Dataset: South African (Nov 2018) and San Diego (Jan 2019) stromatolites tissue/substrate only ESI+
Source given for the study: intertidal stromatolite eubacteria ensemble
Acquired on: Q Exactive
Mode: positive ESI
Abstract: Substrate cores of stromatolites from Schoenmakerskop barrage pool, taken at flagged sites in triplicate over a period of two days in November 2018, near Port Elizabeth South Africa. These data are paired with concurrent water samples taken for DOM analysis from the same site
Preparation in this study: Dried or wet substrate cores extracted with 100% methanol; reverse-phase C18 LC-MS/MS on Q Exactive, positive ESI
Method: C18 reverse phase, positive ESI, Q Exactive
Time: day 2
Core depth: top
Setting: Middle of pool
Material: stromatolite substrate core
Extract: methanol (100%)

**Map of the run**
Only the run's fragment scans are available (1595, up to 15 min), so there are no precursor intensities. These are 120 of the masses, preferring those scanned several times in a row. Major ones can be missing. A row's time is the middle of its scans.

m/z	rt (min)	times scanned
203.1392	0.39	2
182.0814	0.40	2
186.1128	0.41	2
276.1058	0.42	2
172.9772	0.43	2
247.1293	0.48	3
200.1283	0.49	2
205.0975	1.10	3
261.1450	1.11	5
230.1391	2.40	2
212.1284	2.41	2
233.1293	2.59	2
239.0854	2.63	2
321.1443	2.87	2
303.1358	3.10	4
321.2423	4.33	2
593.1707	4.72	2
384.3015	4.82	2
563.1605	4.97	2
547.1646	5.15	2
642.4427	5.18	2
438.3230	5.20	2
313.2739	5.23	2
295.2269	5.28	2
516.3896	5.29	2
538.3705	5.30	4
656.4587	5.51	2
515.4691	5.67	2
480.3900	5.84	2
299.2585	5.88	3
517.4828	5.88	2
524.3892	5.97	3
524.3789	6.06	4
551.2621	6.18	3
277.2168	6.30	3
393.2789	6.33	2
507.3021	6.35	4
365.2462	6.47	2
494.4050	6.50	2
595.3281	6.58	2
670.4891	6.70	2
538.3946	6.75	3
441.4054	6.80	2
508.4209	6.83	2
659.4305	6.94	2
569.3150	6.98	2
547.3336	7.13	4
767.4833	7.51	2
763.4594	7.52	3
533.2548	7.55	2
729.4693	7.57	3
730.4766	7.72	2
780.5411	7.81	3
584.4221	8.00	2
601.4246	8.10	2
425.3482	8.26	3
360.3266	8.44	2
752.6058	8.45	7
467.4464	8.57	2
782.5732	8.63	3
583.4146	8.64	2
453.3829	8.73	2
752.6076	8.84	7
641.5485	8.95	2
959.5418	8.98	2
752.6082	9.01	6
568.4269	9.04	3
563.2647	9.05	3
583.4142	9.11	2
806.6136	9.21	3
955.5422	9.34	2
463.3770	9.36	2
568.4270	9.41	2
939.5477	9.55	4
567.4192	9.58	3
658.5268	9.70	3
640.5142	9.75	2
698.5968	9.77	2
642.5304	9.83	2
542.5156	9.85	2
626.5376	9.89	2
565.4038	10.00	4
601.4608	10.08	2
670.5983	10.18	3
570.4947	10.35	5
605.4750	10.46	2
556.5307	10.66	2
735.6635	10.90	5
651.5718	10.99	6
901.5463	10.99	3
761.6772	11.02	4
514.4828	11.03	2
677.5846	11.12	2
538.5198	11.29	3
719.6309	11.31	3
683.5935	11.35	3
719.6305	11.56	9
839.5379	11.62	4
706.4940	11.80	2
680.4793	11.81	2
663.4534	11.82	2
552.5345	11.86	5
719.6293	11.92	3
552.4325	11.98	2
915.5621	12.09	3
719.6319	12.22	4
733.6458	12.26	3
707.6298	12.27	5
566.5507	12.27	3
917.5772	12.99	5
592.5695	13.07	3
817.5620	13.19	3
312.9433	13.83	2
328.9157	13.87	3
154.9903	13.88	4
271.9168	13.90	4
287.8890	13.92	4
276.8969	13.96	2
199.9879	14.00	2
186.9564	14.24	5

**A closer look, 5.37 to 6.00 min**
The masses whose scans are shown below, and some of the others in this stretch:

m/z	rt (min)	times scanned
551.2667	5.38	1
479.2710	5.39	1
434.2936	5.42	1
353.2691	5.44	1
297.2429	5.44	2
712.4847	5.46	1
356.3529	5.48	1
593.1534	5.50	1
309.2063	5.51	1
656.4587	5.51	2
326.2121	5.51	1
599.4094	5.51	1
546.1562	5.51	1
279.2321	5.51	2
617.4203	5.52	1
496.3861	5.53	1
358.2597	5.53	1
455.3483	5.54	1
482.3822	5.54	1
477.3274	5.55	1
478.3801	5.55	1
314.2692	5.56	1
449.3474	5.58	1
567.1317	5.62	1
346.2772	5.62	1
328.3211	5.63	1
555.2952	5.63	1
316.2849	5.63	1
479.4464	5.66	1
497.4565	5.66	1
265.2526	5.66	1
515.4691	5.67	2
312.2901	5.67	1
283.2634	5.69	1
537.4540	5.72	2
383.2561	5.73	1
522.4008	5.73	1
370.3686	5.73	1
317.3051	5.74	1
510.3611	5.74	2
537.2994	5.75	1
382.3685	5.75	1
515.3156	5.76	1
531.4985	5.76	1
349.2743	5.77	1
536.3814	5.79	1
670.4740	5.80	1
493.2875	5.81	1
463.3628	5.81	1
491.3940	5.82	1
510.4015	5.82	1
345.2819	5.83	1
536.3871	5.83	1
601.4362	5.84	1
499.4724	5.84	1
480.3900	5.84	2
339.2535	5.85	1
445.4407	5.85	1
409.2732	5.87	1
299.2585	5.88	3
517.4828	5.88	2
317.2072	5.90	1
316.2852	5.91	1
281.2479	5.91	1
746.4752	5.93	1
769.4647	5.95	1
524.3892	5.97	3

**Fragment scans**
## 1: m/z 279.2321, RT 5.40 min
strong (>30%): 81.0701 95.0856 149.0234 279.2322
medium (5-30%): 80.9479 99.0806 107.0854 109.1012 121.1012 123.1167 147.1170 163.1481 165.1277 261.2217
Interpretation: Precursor loses H2O to 261.2217. Fragments: 261.2217 C18H29O+, 147.1170 C11H15+, 95.0856 C7H11+, 81.0701 C6H9+. Composition C18H31O2+; not identified further. (p = 1.00)

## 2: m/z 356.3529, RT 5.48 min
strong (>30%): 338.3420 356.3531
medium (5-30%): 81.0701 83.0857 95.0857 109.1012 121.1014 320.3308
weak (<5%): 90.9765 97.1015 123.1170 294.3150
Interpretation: Assigned product ions: 338.3420 C22H44NO+, 320.3308 C22H42N+, 109.1012 C8H13+, 95.0857 C7H11+, 83.0857 C6H11+, 81.0701 C6H9+. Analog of FA 22:1; mass difference +17.0265, +H3N. (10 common, 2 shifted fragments) Ion formula C22H46NO2+. The link is tentative.

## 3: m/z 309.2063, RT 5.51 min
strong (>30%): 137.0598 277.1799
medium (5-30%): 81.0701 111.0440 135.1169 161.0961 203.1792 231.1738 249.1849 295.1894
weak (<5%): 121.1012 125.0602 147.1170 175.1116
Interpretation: Precursor loses CH4O to 277.1799, C2H4O2 to 249.1849. Assigned ions: 277.1799 C17H25O3+, 231.1738 C16H23O+, 137.0598 C8H9O2+. Likely formula C18H28O4 ([M+H]+, ion C18H29O4+). (p = 0.80)

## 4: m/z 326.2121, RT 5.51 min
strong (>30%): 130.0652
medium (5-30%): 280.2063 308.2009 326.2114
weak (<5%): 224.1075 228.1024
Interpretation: Fragments: 280.2063 C20H26N+, 130.0652 C9H8N+. Likely formula C21H27NO2 ([M+H]+, ion C21H28NO2+). (p = 0.86)

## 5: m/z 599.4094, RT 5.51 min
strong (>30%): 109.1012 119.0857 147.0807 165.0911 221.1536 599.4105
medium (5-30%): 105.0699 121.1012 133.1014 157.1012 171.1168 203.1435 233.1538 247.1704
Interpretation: Assigned ions: 221.1536 C14H21O2+, 165.0911 C10H13O2+, 157.1012 C12H13+, 147.0807 C10H11O+, 119.0857 C9H11+, 109.1012 C8H13+. Ion formula probably C40H55O4+. (p = 0.81)

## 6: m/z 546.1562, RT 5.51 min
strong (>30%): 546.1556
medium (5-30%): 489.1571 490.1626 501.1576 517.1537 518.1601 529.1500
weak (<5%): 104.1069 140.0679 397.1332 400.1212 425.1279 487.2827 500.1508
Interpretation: Precursor loses CO to 518.1601, CH2O2 to 500.1508. By mass alone: 104.1069 C5H14NO+. Often a marker: 104.1069 (choline); isomers are possible.

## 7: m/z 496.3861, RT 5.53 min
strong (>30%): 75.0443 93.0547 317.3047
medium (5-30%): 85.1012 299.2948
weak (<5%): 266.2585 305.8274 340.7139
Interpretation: By mass alone: 93.0547 C3H9O3+, 85.1012 C6H13+, 75.0443 C3H7O2+.

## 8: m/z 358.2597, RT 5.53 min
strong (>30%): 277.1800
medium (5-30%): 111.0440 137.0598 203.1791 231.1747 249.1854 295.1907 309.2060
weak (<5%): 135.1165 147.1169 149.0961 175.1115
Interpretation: Assigned ions: 295.1907 C17H27O4+, 277.1800 C17H25O3+, 137.0598 C8H9O2+. [M+NH4]+ of C19H32O5; a weak lead is COC(=O)CCCCCCCCCCC1(OC)OC(=O)C(C)=C1C or something close to it. (p = 0.50).
Structure candidates for C19H32O5 [M+NH4]+, most likely first:
- COC(=O)CCCCCCCCCCC1(OC)OC(=O)C(C)=C1C (0.36)
- COC1(OC)CC(=O)C(CCCCCCCCCCO)=C(C)C1=O (0.04)
- not listed (0.60)

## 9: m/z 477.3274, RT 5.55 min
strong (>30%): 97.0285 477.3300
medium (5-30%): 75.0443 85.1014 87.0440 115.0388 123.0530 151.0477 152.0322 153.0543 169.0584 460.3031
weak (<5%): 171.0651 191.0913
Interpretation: By mass alone: 115.0388 C5H7O3+, 97.0285 C5H5O2+, 87.0440 C4H7O2+, 85.1014 C6H13+, 75.0443 C3H7O2+.

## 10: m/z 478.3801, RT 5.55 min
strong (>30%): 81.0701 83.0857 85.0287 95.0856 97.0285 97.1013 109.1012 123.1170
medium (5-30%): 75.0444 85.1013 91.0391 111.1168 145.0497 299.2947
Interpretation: Assigned ions: 95.0856 C7H11+, 81.0701 C6H9+. Ion formula probably C31H48N3O+. (p = 0.58)

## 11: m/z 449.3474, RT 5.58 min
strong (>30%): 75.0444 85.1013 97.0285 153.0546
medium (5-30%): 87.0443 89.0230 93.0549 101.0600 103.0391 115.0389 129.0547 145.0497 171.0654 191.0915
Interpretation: Assigned ions: 153.0546 C8H9O3+, 97.0285 C5H5O2+, 85.1013 C6H13+, 75.0444 C3H7O2+. [M+H]+ of C24H48O7; a weak lead is CCCCCCCCCCCCCCCCOCC(O)COC1C(O)C(O)C(O)C1O or something close to it. (p = 0.50).
Structure candidates for C24H48O7 [M+H]+, most likely first:
- CCCCCCCCCCCCCCCCOCC(O)COC1C(O)C(O)C(O)C1O (0.21)
- CCCCCC(C)CCCCCCCCCOCC(O)COC1C(O)C(O)C(O)C1O (0.05)
- not listed (0.74)

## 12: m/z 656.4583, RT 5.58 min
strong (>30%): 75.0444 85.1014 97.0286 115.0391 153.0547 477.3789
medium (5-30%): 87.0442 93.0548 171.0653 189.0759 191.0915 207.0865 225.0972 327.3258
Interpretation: Likely formula C32H62O12 ([M+NH4]+, ion C32H66NO12+). (p = 0.98)

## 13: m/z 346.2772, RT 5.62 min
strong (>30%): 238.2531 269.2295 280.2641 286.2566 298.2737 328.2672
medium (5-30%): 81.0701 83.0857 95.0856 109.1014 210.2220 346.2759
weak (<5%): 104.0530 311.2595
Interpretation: Fragment formulas: 328.2672 C19H38NOS+, 269.2295 C17H33S+, 238.2531 C16H32N+. Likely formula C19H39NO2S ([M+H]+, ion C19H40NO2S+). (p = 0.99) Class: Carboxylic acids and derivatives.

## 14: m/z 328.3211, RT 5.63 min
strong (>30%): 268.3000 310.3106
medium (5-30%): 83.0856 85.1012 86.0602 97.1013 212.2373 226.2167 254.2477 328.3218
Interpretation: Peaks explained: 310.3106 C20H40NO+, 268.3000 C18H38N+, 254.2477 C16H32NO+. Likely formula C20H41NO2 ([M+H]+, ion C20H42NO2+). (p = 0.99).
Structure candidates for C20H41NO2 [M+H]+, most likely first:
- N-[(2S,3R)-3-hydroxyoctadecan-2-yl]acetamide, CCCCCCCCCCCCCCCC(O)C(C)NC(C)=O (0.10)
- N-(18-hydroxyoctadecyl)acetamide, CC(=O)NCCCCCCCCCCCCCCCCCCO (0.10)
- CCCCCCC(O)CCCCCCCCCCCNC(C)=O (in silico) (0.09)
- not listed (0.71)

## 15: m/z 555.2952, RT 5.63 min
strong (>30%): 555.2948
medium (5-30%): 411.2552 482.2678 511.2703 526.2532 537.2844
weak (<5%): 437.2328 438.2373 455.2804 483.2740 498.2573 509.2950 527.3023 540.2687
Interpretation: Precursor loses H2O to 537.2844. Candidate ion formulas, none certain: C31H38F3N4O2+ 0.10.

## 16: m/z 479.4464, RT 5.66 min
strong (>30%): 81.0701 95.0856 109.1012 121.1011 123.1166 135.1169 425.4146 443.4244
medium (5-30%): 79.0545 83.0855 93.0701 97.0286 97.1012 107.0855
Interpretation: Assigned ions: 135.1169 C10H15+, 123.1166 C9H15+, 121.1011 C9H13+, 109.1012 C8H13+, 95.0856 C7H11+, 81.0701 C6H9+. Composition C31H59O3+; not identified further. (p = 0.99)

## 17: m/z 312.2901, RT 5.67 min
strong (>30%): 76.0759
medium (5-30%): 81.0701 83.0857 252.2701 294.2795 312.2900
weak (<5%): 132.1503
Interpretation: Precursor loses H2O to 294.2795. Peaks explained: 294.2795 C19H36NO+, 81.0701 C6H9+, 76.0759 C3H10NO+. Tentatively the lipid FA 16:1 amide of isopropanolamine (C19H37NO2, [M+H]+). (p = 0.75)

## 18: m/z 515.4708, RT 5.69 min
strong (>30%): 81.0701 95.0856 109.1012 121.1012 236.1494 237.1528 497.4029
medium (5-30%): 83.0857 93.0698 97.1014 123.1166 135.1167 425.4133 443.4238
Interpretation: Assigned product ions: 109.1012 C8H13+, 95.0856 C7H11+, 81.0701 C6H9+. Likely formula C31H62O5 ([M+H]+, ion C31H63O5+). (p = 0.94).
Structure candidates for C31H62O5 [M+H]+, most likely first:
- 2-[2,2,3,3-tetrakis(2-hydroxyethyl)cyclohenicosyl]ethanol, OCCC1CCCCCCCCCCCCCCCCCCC(CCO)(CCO)C1(CCO)CCO (0.12)
- [2,2,3,3-tetrakis(hydroxymethyl)cyclohexacosyl]methanol, OCC1CCCCCCCCCCCCCCCCCCCCCCCC(CO)(CO)C1(CO)CO (0.06)
- not listed (0.82)

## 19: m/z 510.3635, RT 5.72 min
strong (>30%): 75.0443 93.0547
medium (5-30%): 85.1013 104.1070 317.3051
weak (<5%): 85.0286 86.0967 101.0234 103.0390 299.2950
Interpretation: Fragment formulas: 317.3051 C19H41O3+, 93.0547 C3H9O3+, 85.1013 C6H13+, 75.0443 C3H7O2+. Ion formula probably C25H52NO9+. (p = 0.65)

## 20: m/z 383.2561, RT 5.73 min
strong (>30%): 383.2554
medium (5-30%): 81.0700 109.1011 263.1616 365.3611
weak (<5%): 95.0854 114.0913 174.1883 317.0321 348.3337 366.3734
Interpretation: By mass alone: 114.0913 C6H12NO+, 109.1011 C8H13+, 95.0854 C7H11+, 81.0700 C6H9+.

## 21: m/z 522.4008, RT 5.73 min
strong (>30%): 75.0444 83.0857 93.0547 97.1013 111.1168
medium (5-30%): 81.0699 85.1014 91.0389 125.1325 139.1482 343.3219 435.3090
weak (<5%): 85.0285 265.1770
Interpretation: Fragments: 97.1013 C7H13+, 83.0857 C6H11+. Tentatively the lipid MGMG O-18:1 (C27H52O8, [M+NH4]+). (p = 0.73)

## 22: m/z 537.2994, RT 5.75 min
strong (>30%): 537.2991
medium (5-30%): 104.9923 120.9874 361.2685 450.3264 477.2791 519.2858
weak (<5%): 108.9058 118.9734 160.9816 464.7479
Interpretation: Precursor loses C2H4O2 to 477.2791, C6H8O6 to 361.2685.

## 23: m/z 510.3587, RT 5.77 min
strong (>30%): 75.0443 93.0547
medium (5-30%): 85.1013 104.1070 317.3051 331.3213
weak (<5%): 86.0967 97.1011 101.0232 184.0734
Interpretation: Assigned ions: 93.0547 C3H9O3+, 85.1013 C6H13+, 75.0443 C3H7O2+. Precursor ion composition C32H48NO4+; no structure assigned.

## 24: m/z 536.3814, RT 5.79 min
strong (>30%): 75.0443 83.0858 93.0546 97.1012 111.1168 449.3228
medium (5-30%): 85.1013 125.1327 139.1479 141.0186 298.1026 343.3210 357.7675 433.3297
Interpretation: By mass alone: 111.1168 C8H15+, 97.1012 C7H13+, 93.0546 C3H9O3+, 83.0858 C6H11+, 75.0443 C3H7O2+.

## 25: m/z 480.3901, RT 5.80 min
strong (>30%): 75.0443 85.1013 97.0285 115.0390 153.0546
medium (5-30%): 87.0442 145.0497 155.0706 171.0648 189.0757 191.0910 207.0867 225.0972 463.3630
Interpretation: Precursor loses NH3 to 463.3630. Fragment formulas: 153.0546 C8H9O3+, 97.0285 C5H5O2+, 85.1013 C6H13+. [M+NH4]+ of C25H50O7; a weak lead is sacrotride A, CCCCCCC(C)CCCCCCCCCOCC(O)COC1C(O)C(O)C(O)C1O or something close to it. (p = 0.51).
Structure candidates for C25H50O7 [M+NH4]+, most likely first:
- sacrotride A, CCCCCCC(C)CCCCCCCCCOCC(O)COC1C(O)C(O)C(O)C1O (0.39)
- CC(C)CCCCCCCCCCCCCCOCC(O)COC1C(O)C(O)C(O)C1O (0.09)
- not listed (0.52)

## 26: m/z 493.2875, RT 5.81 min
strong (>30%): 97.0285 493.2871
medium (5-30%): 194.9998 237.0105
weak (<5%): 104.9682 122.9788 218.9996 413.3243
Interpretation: By mass alone: 97.0285 C5H5O2+. Candidate ion formulas, none certain: C21H41N4O9+ 0.35.

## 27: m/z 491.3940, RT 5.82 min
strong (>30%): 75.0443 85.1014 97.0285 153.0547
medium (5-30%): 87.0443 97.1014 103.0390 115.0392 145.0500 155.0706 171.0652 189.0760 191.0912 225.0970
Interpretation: Assigned ions: 153.0547 C8H9O3+, 97.0285 C5H5O2+. Composition C27H55O7+; not identified further. (p = 0.98)

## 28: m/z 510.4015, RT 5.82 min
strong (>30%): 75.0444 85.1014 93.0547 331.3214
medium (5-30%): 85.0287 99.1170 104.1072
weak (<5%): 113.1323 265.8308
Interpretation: Candidate ion formulas, none certain: C26H56NO8+ 0.63. Under C26H56NO8+: fragment formulas: 331.3214 C20H43O3+, 93.0547 C3H9O3+, 75.0444 C3H7O2+.

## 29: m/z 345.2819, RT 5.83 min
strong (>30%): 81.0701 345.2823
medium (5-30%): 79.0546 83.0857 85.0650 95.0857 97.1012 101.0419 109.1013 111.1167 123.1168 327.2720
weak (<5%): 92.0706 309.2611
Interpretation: Ion C20H41O2S+; neutral C20H40O2S, RDBE 1; structure open.

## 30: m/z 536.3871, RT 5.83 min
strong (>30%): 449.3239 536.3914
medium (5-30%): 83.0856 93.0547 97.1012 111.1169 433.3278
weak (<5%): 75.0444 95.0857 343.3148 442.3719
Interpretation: By mass alone: 111.1169 C8H15+, 97.1012 C7H13+, 93.0547 C3H9O3+, 83.0856 C6H11+.

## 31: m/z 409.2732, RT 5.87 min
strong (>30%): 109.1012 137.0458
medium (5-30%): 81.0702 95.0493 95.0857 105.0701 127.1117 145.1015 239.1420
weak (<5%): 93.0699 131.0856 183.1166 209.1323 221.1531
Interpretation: Ion formula probably C27H37O3+. This scan alone may not settle the call. (p = 0.71).
Structure candidates for C27H36O3 [M+H]+, most likely first:
- Apo-10'-violaxanthal, CC(C=CC=O)=CC=CC=C(C)C=CC=C(C)C=CC12OC1(C)CC(O)CC2(C)C (0.14)
- CC(C=CC=O)=CC=CC=C(C)C=CC=C(C)C1C=C2C(C)(C)CC(O)CC2(C)O1 (in silico) (0.03)
- not listed (0.83)

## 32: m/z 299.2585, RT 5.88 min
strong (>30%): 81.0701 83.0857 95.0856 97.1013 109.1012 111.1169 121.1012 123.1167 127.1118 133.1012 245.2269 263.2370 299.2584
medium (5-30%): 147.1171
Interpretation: Fragment formulas: 127.1118 C8H15O+, 97.1013 C7H13+, 95.0856 C7H11+, 83.0857 C6H11+. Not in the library, but it fragments like FA 18:2 offset by +18.0106 = +H2O. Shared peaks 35, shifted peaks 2. Ion formula C18H35O3+. Most simply water added: a hydrated form, or a less dehydrated ion of the same compound, position undetermined. The formula is firmer than the structure.

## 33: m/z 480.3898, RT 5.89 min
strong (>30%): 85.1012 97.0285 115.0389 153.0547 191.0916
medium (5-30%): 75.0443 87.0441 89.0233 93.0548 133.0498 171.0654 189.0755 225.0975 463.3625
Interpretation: Precursor loses NH3 to 463.3625. Assigned ions: 97.0285 C5H5O2+, 85.1012 C6H13+. [M+NH4]+ of C25H50O7; a weak lead is sacrotride A, CCCCCCC(C)CCCCCCCCCOCC(O)COC1C(O)C(O)C(O)C1O or something close to it. (p = 0.51).
Structure candidates for C25H50O7 [M+NH4]+, most likely first:
- sacrotride A, CCCCCCC(C)CCCCCCCCCOCC(O)COC1C(O)C(O)C(O)C1O (0.39)
- CC(C)CCCCCCCCCCCCCCOCC(O)COC1C(O)C(O)C(O)C1O (0.09)
- not listed (0.52)

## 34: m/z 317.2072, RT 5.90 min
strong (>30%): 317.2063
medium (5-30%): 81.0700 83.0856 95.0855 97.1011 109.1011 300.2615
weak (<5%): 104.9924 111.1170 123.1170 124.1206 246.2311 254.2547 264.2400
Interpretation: By mass alone: 109.1011 C8H13+, 97.1011 C7H13+, 95.0855 C7H11+, 83.0856 C6H11+, 81.0700 C6H9+.

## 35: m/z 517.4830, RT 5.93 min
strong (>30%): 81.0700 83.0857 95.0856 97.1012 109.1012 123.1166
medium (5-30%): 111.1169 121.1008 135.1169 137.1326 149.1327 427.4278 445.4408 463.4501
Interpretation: Assigned ions: 95.0856 C7H11+, 81.0700 C6H9+. Likely formula C31H64O5 ([M+H]+, ion C31H65O5+). (p = 0.97)

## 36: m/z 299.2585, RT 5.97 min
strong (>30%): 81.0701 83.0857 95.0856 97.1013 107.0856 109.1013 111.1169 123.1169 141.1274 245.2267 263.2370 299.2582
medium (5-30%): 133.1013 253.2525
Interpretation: Assigned product ions: 141.1274 C9H17O+, 123.1169 C9H15+, 97.1013 C7H13+, 95.0856 C7H11+, 83.0857 C6H11+, 81.0701 C6H9+. Composition C18H35O3+; not identified further. (p = 1.00)

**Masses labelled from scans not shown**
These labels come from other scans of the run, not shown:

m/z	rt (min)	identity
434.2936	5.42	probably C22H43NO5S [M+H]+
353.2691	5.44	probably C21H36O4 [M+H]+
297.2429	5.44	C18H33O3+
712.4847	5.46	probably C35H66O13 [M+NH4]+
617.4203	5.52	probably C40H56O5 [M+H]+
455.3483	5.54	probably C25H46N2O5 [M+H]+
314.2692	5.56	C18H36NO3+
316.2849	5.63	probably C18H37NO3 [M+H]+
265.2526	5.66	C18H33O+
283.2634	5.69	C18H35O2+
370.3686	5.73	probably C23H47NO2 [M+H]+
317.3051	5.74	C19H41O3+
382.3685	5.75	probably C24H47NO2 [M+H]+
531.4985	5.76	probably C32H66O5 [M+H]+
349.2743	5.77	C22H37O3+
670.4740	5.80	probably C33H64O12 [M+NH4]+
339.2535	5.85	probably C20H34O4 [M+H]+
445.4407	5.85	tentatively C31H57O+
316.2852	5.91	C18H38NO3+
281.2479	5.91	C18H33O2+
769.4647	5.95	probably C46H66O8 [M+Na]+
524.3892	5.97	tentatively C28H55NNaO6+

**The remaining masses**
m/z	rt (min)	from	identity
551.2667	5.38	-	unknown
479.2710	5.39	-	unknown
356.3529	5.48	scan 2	C22H46NO2+
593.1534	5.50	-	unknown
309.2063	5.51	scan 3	probably C18H28O4 [M+H]+
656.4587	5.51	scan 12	probably C32H62O12 [M+NH4]+
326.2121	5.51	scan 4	probably C21H27NO2 [M+H]+
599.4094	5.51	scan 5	tentatively C40H55O4+
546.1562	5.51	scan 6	unknown
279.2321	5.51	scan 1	C18H31O2+
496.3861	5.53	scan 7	unknown
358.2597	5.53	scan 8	tentatively COC(=O)CCCCCCCCCCC1(OC)OC(=O)C(C)=C1C or an isomer, C19H32O5 [M+NH4]+
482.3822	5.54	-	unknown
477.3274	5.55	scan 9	unknown
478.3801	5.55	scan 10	tentatively C31H48N3O+
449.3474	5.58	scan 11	tentatively CCCCCCCCCCCCCCCCOCC(O)COC1C(O)C(O)C(O)C1O or an isomer, C24H48O7 [M+H]+
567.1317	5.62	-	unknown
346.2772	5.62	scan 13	probably C19H39NO2S [M+H]+
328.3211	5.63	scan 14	probably C20H41NO2 [M+H]+
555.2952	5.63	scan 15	unknown
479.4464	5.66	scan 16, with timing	probably [M+H-2H2O]+ of the molecule that gives 515.4691 (C31H62O5)
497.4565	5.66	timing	probably [M+H-H2O]+ of the molecule that gives 515.4691 (C31H62O5)
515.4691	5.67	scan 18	probably C31H62O5 [M+H]+
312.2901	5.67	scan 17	tentatively FA 16:1 amide of isopropanolamine, C19H37NO2 [M+H]+
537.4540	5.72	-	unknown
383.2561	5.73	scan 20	unknown
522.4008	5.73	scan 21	tentatively MGMG O-18:1, C27H52O8 [M+NH4]+
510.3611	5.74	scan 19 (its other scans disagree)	tentatively C25H52NO9+
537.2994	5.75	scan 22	unknown
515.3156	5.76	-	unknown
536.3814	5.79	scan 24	unknown
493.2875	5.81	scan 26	unknown
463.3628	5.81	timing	probably [M+H]+ of the molecule that gives 480.3900 (tentatively sacrotride A or an isomer)
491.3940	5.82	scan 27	C27H55O7+
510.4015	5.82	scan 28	unknown
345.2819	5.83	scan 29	C20H41O2S+
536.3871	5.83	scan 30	unknown
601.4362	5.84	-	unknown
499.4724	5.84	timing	probably [M+H-H2O]+ of the molecule that gives 517.4828 (C31H64O5)
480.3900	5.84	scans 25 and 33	tentatively sacrotride A or an isomer, C25H50O7 [M+NH4]+
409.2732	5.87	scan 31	tentatively C27H37O3+
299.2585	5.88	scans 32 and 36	C18H35O3+
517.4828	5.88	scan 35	probably C31H64O5 [M+H]+
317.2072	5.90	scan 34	unknown
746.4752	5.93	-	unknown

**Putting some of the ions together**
- At 5.67 min, 3 masses probably come from one molecule, C31H62O5: 515.4691 [M+H]+, 497.4565 [M+H-H2O]+ and 479.4464 [M+H-2H2O]+.
- At 5.84 min, 2 masses probably come from one molecule, tentatively sacrotride A or an isomer (C25H50O7): 480.3900 [M+NH4]+ and 463.3628 [M+H]+.
- At 5.88 min, 2 masses probably come from one molecule, C31H64O5: 517.4828 [M+H]+ and 499.4724 [M+H-H2O]+.